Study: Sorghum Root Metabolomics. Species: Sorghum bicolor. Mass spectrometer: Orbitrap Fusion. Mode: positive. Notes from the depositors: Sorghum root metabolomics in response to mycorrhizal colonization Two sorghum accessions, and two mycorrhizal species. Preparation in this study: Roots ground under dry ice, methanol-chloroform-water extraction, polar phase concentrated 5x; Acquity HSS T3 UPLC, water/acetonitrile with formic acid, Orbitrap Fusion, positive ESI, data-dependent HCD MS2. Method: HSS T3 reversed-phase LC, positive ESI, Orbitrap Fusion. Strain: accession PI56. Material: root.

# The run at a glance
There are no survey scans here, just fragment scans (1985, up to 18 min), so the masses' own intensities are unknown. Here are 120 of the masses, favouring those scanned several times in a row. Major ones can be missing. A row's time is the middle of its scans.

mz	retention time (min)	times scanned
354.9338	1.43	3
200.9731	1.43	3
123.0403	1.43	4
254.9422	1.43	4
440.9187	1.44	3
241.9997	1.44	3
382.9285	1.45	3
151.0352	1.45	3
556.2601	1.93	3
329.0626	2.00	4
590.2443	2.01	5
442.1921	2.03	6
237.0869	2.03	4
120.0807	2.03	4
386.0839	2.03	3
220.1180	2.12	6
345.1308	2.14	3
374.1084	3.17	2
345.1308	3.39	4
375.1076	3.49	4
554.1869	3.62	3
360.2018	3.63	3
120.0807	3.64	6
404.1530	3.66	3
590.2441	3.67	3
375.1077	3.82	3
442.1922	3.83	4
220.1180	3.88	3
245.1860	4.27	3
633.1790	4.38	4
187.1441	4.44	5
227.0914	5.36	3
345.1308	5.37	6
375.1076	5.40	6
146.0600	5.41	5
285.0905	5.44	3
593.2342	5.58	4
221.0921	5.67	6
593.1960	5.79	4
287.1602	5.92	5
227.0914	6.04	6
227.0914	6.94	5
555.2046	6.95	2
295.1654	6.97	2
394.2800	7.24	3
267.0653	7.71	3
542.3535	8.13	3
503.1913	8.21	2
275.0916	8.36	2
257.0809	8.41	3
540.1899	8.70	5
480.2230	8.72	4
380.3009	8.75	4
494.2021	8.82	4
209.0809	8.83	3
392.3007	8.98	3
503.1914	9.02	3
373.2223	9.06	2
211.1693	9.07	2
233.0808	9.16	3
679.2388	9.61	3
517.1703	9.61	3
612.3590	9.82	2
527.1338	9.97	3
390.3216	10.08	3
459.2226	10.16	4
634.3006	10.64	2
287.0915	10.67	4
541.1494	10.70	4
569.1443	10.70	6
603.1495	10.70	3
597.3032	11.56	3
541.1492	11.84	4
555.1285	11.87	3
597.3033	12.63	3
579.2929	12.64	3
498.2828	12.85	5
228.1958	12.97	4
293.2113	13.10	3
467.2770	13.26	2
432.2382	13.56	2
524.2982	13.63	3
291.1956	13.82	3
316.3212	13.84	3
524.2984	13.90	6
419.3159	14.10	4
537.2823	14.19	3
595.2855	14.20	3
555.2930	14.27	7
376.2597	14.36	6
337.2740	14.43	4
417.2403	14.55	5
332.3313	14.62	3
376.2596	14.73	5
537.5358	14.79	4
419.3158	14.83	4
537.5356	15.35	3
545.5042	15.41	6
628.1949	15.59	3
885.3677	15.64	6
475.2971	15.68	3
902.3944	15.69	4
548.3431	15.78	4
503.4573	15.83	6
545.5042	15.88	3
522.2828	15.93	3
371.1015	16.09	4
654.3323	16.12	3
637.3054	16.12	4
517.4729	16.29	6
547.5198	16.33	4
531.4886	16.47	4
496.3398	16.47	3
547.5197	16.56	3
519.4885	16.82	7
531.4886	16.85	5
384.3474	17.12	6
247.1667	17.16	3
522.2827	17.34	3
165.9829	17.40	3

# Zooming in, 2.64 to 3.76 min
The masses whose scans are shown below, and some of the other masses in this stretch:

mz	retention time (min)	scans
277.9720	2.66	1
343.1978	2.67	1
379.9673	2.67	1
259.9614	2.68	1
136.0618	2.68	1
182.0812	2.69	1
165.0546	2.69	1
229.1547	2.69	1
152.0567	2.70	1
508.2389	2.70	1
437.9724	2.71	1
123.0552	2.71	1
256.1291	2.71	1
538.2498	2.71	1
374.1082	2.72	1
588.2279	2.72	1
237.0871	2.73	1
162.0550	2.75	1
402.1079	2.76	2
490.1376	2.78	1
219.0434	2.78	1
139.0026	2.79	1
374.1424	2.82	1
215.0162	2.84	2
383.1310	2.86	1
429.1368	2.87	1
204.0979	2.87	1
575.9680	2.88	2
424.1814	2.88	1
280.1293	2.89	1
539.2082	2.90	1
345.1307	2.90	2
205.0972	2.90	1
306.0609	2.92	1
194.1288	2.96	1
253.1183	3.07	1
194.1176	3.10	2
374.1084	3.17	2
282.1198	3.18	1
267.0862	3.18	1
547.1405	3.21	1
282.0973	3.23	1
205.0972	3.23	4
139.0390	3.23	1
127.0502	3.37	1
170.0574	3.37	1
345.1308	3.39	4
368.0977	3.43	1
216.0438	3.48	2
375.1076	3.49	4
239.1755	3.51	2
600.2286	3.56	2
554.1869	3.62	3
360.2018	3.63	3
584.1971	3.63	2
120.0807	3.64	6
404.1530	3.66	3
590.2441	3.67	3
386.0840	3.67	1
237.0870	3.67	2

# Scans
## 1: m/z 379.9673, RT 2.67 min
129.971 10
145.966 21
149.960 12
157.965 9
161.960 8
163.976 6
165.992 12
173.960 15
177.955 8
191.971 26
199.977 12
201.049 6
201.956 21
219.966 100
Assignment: Likely inorganic or metal-containing ion. (p = 0.80)

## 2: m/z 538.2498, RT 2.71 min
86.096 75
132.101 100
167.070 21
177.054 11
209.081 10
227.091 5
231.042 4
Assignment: Tentative composition C23H40NO13+. (p = 0.77).
Fragment ions:
m/z 227.091 C11H15O5+
m/z 209.081 C11H13O4+
m/z 177.054 C10H9O3+
m/z 167.070 C9H11O3+
m/z 132.101 C6H14NO2+
m/z 86.096 C5H12N+

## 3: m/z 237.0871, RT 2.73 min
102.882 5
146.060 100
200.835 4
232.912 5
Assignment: C11H13N2O4+; most likely C11H12N2O4 as [M+H]+. No structure assigned. (p = 0.77).
Structure candidates for C11H12N2O4 [M+H]+, most likely first:
Formylkynurenine, NC(CC(=O)c1ccccc1NC=O)C(=O)O: 27%
none of these: 73%
Fragment ions:
m/z 146.060 C9H8NO+ (C2H5NO3 lost)

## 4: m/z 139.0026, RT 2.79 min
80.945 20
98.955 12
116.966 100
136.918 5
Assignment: Likely inorganic or metal-containing ion. (p = 0.80)

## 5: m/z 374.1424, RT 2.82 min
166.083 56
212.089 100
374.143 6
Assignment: Tentative composition C14H25NNaO9+. (p = 0.84).
Fragment ions:
m/z 374.143 precursor
m/z 212.089 C8H15NNaO4+
m/z 166.083 C7H13NNaO2+

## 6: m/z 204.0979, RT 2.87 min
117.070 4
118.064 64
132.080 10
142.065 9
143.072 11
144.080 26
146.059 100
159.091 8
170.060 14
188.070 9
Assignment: Fragments with one fitting formula: 132.080 C9H10N+. Formula: undetermined. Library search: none.

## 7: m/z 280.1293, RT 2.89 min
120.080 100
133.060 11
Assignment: [M+H]+ of C13H17N3O4; probably Phe-Asn, NC(=O)CC(NC(=O)C(N)Cc1ccccc1)C(=O)O or a near isomer. (p = 0.71). Class: Carboxylic acids and derivatives.
Fragment ions:
m/z 133.060 C4H9N2O3+
m/z 120.080 C8H10N+

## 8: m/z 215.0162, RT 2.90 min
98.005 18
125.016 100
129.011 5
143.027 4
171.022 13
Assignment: Tentative composition C7H8ClN4S+. (p = 0.65).
Fragment ions:
m/z 125.016 C5H5N2S+ (C2H3ClN2 lost)
m/z 98.005 C4H4NS+

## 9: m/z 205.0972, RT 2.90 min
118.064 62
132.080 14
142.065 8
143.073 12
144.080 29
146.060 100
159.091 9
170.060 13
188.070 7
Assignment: C11H13N2O2+; most likely C11H12N2O2 as [M+H]+. No structure assigned. (p = 0.96). Class: Indoles and derivatives.
Fragment ions:
m/z 188.070 C11H10NO2+ (NH3 lost)
m/z 170.060 C11H8NO+ (H2O + NH3 lost)
m/z 159.091 C10H11N2+ (CH2O2 lost)
m/z 146.060 C9H8NO+ (C2H5NO lost)
m/z 144.080 C10H10N+ (CH3NO2 lost)
m/z 143.073 C10H9N+•
m/z 142.065 C10H8N+ (CH5NO2 lost)
m/z 132.080 C9H10N+ (C2H3NO2 lost)
m/z 118.064 C8H8N+ (C3H5NO2 lost)

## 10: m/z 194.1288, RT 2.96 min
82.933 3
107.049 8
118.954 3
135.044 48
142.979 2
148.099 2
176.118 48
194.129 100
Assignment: Ion formula C10H16N3O+; adduct and structure open. (p = 0.98).
Fragment ions:
m/z 194.129 precursor
m/z 176.118 C10H14N3+ (H2O lost)
m/z 107.049 C7H7O+ (C3H9N3 lost)

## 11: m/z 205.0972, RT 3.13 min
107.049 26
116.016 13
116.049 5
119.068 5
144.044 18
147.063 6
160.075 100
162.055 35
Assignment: C11H13N2O2+; most likely C11H12N2O2 as [M+H]+. No structure assigned. (p = 0.94).
Fragment ions:
m/z 162.055 C9H8NO2+ (C2H5N lost)
m/z 160.075 C10H10NO+ (CH3NO lost)
m/z 144.044 C9H6NO+ (C2H7NO lost)
m/z 116.049 C8H6N+ (C3H7NO2 lost)
m/z 107.049 C7H7O+ (C4H6N2O lost)

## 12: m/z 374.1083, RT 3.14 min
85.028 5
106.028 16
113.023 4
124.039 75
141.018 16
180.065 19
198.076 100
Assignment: Ion formula C15H20NO10+; adduct and structure open. (p = 1.00). Class: Organooxygen compounds.
Fragment ions:
m/z 198.076 C9H12NO4+
m/z 180.065 C9H10NO3+
m/z 141.018 C6H5O4+
m/z 124.039 C6H6NO2+
m/z 113.023 C5H5O3+
m/z 106.028 C6H4NO+
m/z 85.028 C4H5O2+

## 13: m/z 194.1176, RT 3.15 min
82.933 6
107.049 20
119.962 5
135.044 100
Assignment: Ion formula C11H16NO2+; adduct and structure open. (p = 0.99).
Fragment ions:
m/z 135.044 C8H7O2+ (C3H9N lost)
m/z 107.049 C7H7O+ (C4H9NO lost)

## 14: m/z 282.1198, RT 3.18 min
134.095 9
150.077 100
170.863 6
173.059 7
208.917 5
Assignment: Ion formula C11H16N5O4+; adduct and structure open. (p = 0.97).
Fragment ions:
m/z 150.077 C6H8N5+
m/z 134.095 C9H12N+

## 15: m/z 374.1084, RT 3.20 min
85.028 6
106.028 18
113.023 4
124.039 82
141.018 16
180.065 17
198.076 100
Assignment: Ion formula C15H20NO10+; adduct and structure open. (p = 1.00). Class: Organooxygen compounds.
Fragment ions:
m/z 198.076 C9H12NO4+
m/z 180.065 C9H10NO3+
m/z 141.018 C6H5O4+
m/z 124.039 C6H6NO2+
m/z 113.023 C5H5O3+
m/z 106.028 C6H4NO+
m/z 85.028 C4H5O2+

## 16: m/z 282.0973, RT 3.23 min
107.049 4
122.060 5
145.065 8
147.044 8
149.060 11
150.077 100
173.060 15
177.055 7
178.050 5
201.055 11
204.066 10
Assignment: Tentative composition C13H16NO6+. Another ion of the same compound would help confirm this.

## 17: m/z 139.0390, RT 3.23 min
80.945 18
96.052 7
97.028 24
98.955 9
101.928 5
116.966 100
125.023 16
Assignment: Ion formula C7H7O3+; adduct and structure open. This scan alone may not settle the call. Some main peaks are unassigned, so the spectrum may be mixed.

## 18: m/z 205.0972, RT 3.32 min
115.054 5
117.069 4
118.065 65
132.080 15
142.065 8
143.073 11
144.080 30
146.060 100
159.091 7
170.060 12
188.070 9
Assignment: C11H13N2O2+; most likely C11H12N2O2 as [M+H]+. No structure assigned. (p = 0.97). Class: Indoles and derivatives.
Fragment ions:
m/z 188.070 C11H10NO2+ (NH3 lost)
m/z 170.060 C11H8NO+ (H2O + NH3 lost)
m/z 159.091 C10H11N2+ (CH2O2 lost)
m/z 146.060 C9H8NO+ (C2H5NO lost)
m/z 144.080 C10H10N+ (CH3NO2 lost)
m/z 143.073 C10H9N+•
m/z 142.065 C10H8N+ (CH5NO2 lost)
m/z 132.080 C9H10N+ (C2H3NO2 lost)
m/z 118.065 C8H8N+ (C3H5NO2 lost)
m/z 117.069 C9H9+ (C2H4N2O2 lost)
m/z 115.054 C9H7+ (C2H6N2O2 lost)

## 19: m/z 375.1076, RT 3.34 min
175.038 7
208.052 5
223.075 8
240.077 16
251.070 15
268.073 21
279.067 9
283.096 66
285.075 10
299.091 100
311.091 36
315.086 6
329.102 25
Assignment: C19H19O8+; most likely C19H18O8 as [M+H]+. No structure assigned. (p = 0.86).
Structure candidates for C19H18O8 [M+H]+, most likely first:
COc1cc(C2Oc3c(OC)cc(C(=O)C(=O)O)cc3C2CO)ccc1O (in silico): 16%
none of these: 84%
Fragment ions:
m/z 329.102 C18H17O6+ (CH2O2 lost)
m/z 315.086 C17H15O6+ (C2H4O2 lost)
m/z 311.091 C18H15O5+ (CH2O2 + H2O lost)
m/z 299.091 C17H15O5+ (C2H4O3 lost)
m/z 285.075 C16H13O5+ (C3H6O3 lost)
m/z 283.096 C17H15O4+ (C2H4O4 lost)
m/z 268.073 C16H12O4+•
m/z 251.070 C16H11O3+
m/z 240.077 C15H12O3+•
m/z 223.075 C15H11O2+
m/z 175.038 C10H7O3+

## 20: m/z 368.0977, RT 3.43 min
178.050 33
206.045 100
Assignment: Tentative composition C16H18NO9+. (p = 0.86).
Structure candidates for C16H17NO9 [M+H]+, most likely first:
Zeanoside B, O=C(O)c1cc(=O)[nH]c2c(OC3OC(CO)C(O)C(O)C3O)cccc12: 11%
Xanthurenate-8-O-glucoside, O=C(O)c1cc(O)c2cccc(OC3OC(CO)C(O)C(O)C3O)c2n1: 7%
none of these: 82%
Fragment ions:
m/z 206.045 C10H8NO4+
m/z 178.050 C9H8NO3+

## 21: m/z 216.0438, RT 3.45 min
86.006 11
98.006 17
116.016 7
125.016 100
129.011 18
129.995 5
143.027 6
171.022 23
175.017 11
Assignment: C7H10N3O3S+; most likely C7H9N3O3S as [M+H]+. No structure assigned. (p = 0.92).
Structure candidates for C7H9N3O3S [M+H]+, most likely first:
2-(2-acetamido-1,3-thiazol-4-yl)-2-aminoacetic acid, CC(=O)Nc1nc(C(N)C(=O)O)cs1: 6%
NC(=O)CNc1nc(CC(=O)O)cs1: 6%
none of these: 88%
Fragment ions:
m/z 175.017 C5H7N2O3S+ (C2H3N lost)
m/z 171.022 C6H7N2O2S+ (CH3NO lost)
m/z 143.027 C5H7N2OS+ (C2H3NO2 lost)
m/z 129.995 C4H4NO2S+ (C3H6N2O lost)
m/z 129.011 C4H5N2OS+ (C3H5NO2 lost)
m/z 125.016 C5H5N2S+ (C2H5NO3 lost)
m/z 116.016 C4H6NOS+
m/z 98.006 C4H4NS+
m/z 86.006 C3H4NS+

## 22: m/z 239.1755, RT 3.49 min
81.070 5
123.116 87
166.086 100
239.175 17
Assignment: C13H23N2O2+; most likely C13H22N2O2 as [M+H]+. No structure assigned. (p = 0.98).
Structure candidates for C13H22N2O2 [M+H]+, most likely first:
1-(2,2,6,6-tetramethylpiperidin-4-yl)pyrrolidine-2,5-dione, CC1(C)CC(N2C(=O)CCC2=O)CC(C)(C)N1: 49%
1-(2,2,6,6-tetramethylpiperidin-4-yl)pyrrolidine-2,4-dione, CC1(C)CC(N2CC(=O)CC2=O)CC(C)(C)N1: 12%
3-(2,2,6,6-tetramethylpiperidin-4-yl)pyrrolidine-2,5-dione, CC1(C)CC(C2CC(=O)NC2=O)CC(C)(C)N1: 4%
none of these: 35%
Fragment ions:
m/z 239.175 precursor
m/z 166.086 C9H12NO2+ (C4H11N lost)
m/z 123.116 C9H15+
m/z 81.070 C6H9+

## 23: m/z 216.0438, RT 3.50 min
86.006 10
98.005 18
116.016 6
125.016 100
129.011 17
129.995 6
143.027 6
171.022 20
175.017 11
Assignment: C7H10N3O3S+; most likely C7H9N3O3S as [M+H]+. No structure assigned. (p = 0.92).
Structure candidates for C7H9N3O3S [M+H]+, most likely first:
2-(2-acetamido-1,3-thiazol-4-yl)-2-aminoacetic acid, CC(=O)Nc1nc(C(N)C(=O)O)cs1: 6%
NC(=O)CNc1nc(CC(=O)O)cs1: 6%
none of these: 88%
Fragment ions:
m/z 175.017 C5H7N2O3S+ (C2H3N lost)
m/z 171.022 C6H7N2O2S+ (CH3NO lost)
m/z 143.027 C5H7N2OS+ (C2H3NO2 lost)
m/z 129.995 C4H4NO2S+ (C3H6N2O lost)
m/z 129.011 C4H5N2OS+ (C3H5NO2 lost)
m/z 125.016 C5H5N2S+ (C2H5NO3 lost)
m/z 116.016 C4H6NOS+
m/z 98.005 C4H4NS+
m/z 86.006 C3H4NS+

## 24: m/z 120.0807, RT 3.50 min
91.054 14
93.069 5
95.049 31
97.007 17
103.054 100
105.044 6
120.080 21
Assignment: Ion formula C8H10N+; adduct and structure open. (p = 1.00).
Fragment ions:
m/z 120.080 precursor
m/z 103.054 C8H7+ (NH3 lost)
m/z 93.069 C7H9+ (HCN lost)
m/z 91.054 C7H7+ (CH3N lost)

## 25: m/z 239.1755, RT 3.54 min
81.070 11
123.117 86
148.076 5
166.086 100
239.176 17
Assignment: C13H23N2O2+; most likely C13H22N2O2 as [M+H]+. No structure assigned. (p = 0.98).
Structure candidates for C13H22N2O2 [M+H]+, most likely first:
1-(2,2,6,6-tetramethylpiperidin-4-yl)pyrrolidine-2,5-dione, CC1(C)CC(N2C(=O)CCC2=O)CC(C)(C)N1: 49%
1-(2,2,6,6-tetramethylpiperidin-4-yl)pyrrolidine-2,4-dione, CC1(C)CC(N2CC(=O)CC2=O)CC(C)(C)N1: 12%
3-(2,2,6,6-tetramethylpiperidin-4-yl)pyrrolidine-2,5-dione, CC1(C)CC(C2CC(=O)NC2=O)CC(C)(C)N1: 4%
none of these: 35%
Fragment ions:
m/z 239.176 precursor
m/z 166.086 C9H12NO2+ (C4H11N lost)
m/z 123.117 C9H15+
m/z 81.070 C6H9+

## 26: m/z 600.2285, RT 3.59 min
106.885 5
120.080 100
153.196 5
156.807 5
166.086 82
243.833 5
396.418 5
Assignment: Tentative composition C27H38NO14+. (p = 0.65).
Fragment ions:
m/z 166.086 C9H12NO2+
m/z 120.080 C8H10N+

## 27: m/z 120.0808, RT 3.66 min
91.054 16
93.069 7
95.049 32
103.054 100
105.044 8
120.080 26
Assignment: Ion formula C8H10N+; adduct and structure open. (p = 1.00).
Fragment ions:
m/z 120.080 precursor
m/z 103.054 C8H7+ (NH3 lost)
m/z 93.069 C7H9+ (HCN lost)
m/z 91.054 C7H7+ (CH3N lost)

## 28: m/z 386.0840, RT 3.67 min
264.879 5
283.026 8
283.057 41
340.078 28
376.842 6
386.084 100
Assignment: Losses from the precursor: CH2O2 to 340.078. Formula candidates: C15H20N3O5S2+ 0.89; C23H16NO3S+ 0.08. The first would be C15H19N3O5S2 as [M+H]+. If C15H20N3O5S2+: assigned product ions: 340.078 C14H18N3O3S2+, 283.057 C12H15N2O2S2+. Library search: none.

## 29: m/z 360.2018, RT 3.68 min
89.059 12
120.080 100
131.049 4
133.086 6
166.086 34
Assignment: Precursor ion composition C17H30NO7+; no structure assigned.
Fragment ions:
m/z 166.086 C9H12NO2+
m/z 133.086 C6H13O3+
m/z 131.049 C9H7O+
m/z 89.059 C4H9O2+

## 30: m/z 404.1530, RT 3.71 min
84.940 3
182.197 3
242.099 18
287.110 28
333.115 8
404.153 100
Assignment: C15H27NNaO10+; most likely C15H27NO10 as [M+Na]+. No structure assigned. (p = 0.93).
Structure candidates for C15H27NO10 [M+Na]+, most likely first:
CC(C)(COC1OC(CO)C(O)C(O)C1O)C(O)C(=O)NCCC(=O)O: 19%
none of these: 81%
Fragment ions:
m/z 404.153 precursor
m/z 333.115 C12H22NaO9+ (C3H5NO lost)
m/z 287.110 C11H20NaO7+
m/z 242.099 C9H17NNaO5+

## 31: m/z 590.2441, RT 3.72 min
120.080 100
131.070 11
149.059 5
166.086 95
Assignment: Ion formula C26H40NO14+; adduct and structure open. (p = 0.99). Class: Carboxylic acids and derivatives.
Fragment ions:
m/z 166.086 C9H12NO2+
m/z 149.059 C9H9O2+
m/z 131.070 C6H11O3+
m/z 120.080 C8H10N+

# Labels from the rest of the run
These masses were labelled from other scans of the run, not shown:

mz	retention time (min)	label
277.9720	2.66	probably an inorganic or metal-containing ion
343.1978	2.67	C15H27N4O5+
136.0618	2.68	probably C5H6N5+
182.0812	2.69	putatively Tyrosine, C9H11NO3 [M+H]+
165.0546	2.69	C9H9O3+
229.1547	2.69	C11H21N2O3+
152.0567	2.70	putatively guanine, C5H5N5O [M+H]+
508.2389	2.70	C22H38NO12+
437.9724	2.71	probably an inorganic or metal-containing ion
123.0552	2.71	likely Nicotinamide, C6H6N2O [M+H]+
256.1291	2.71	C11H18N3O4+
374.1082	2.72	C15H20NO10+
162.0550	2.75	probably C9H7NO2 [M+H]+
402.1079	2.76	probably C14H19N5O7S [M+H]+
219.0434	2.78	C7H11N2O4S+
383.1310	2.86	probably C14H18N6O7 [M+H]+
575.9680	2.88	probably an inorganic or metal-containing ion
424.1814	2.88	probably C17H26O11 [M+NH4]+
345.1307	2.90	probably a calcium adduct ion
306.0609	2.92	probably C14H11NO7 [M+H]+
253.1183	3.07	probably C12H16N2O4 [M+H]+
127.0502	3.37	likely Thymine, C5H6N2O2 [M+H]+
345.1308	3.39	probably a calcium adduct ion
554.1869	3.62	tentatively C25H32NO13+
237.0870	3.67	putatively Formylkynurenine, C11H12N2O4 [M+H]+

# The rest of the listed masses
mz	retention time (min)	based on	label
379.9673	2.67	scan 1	probably an inorganic or metal-containing ion
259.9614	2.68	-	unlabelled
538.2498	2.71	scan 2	tentatively C23H40NO13+
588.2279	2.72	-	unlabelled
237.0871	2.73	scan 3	probably C11H12N2O4 [M+H]+
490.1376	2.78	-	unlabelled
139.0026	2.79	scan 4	probably an inorganic or metal-containing ion
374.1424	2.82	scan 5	tentatively C14H25NNaO9+
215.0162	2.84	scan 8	tentatively C7H8ClN4S+
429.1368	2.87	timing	probably [M+Na]+ of the molecule that gives 424.1814 (C17H26O11)
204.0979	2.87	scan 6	unlabelled
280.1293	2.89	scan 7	likely Phe-Asn or an isomer, C13H17N3O4 [M+H]+
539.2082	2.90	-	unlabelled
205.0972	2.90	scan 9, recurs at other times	probably C11H12N2O2 [M+H]+ (perhaps background, or a peak's tail)
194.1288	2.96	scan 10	C10H16N3O+
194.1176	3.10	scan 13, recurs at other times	C11H16NO2+ (perhaps background, or a peak's tail)
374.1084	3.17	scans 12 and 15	C15H20NO10+
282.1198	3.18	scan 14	C11H16N5O4+
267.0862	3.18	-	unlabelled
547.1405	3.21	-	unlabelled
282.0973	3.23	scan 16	tentatively C13H16NO6+
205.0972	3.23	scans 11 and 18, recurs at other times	probably C11H12N2O2 [M+H]+ (perhaps background, or a peak's tail)
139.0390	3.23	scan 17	probably C7H7O3+ (the spectrum may be mixed)
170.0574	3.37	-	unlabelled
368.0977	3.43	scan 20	tentatively C16H18NO9+
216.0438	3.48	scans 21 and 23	probably C7H9N3O3S [M+H]+
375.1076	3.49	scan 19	probably C19H18O8 [M+H]+
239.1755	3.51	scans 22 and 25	probably C13H22N2O2 [M+H]+
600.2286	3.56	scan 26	tentatively C27H38NO14+
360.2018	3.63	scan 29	C17H30NO7+
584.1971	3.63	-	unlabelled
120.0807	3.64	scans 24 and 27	C8H10N+
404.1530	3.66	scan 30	probably C15H27NO10 [M+Na]+
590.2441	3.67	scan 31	C26H40NO14+
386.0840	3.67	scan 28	unlabelled

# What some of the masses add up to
- At 2.88 min, 2 masses probably come from one molecule, C17H26O11: 424.1814 [M+NH4]+ and 429.1368 [M+Na]+.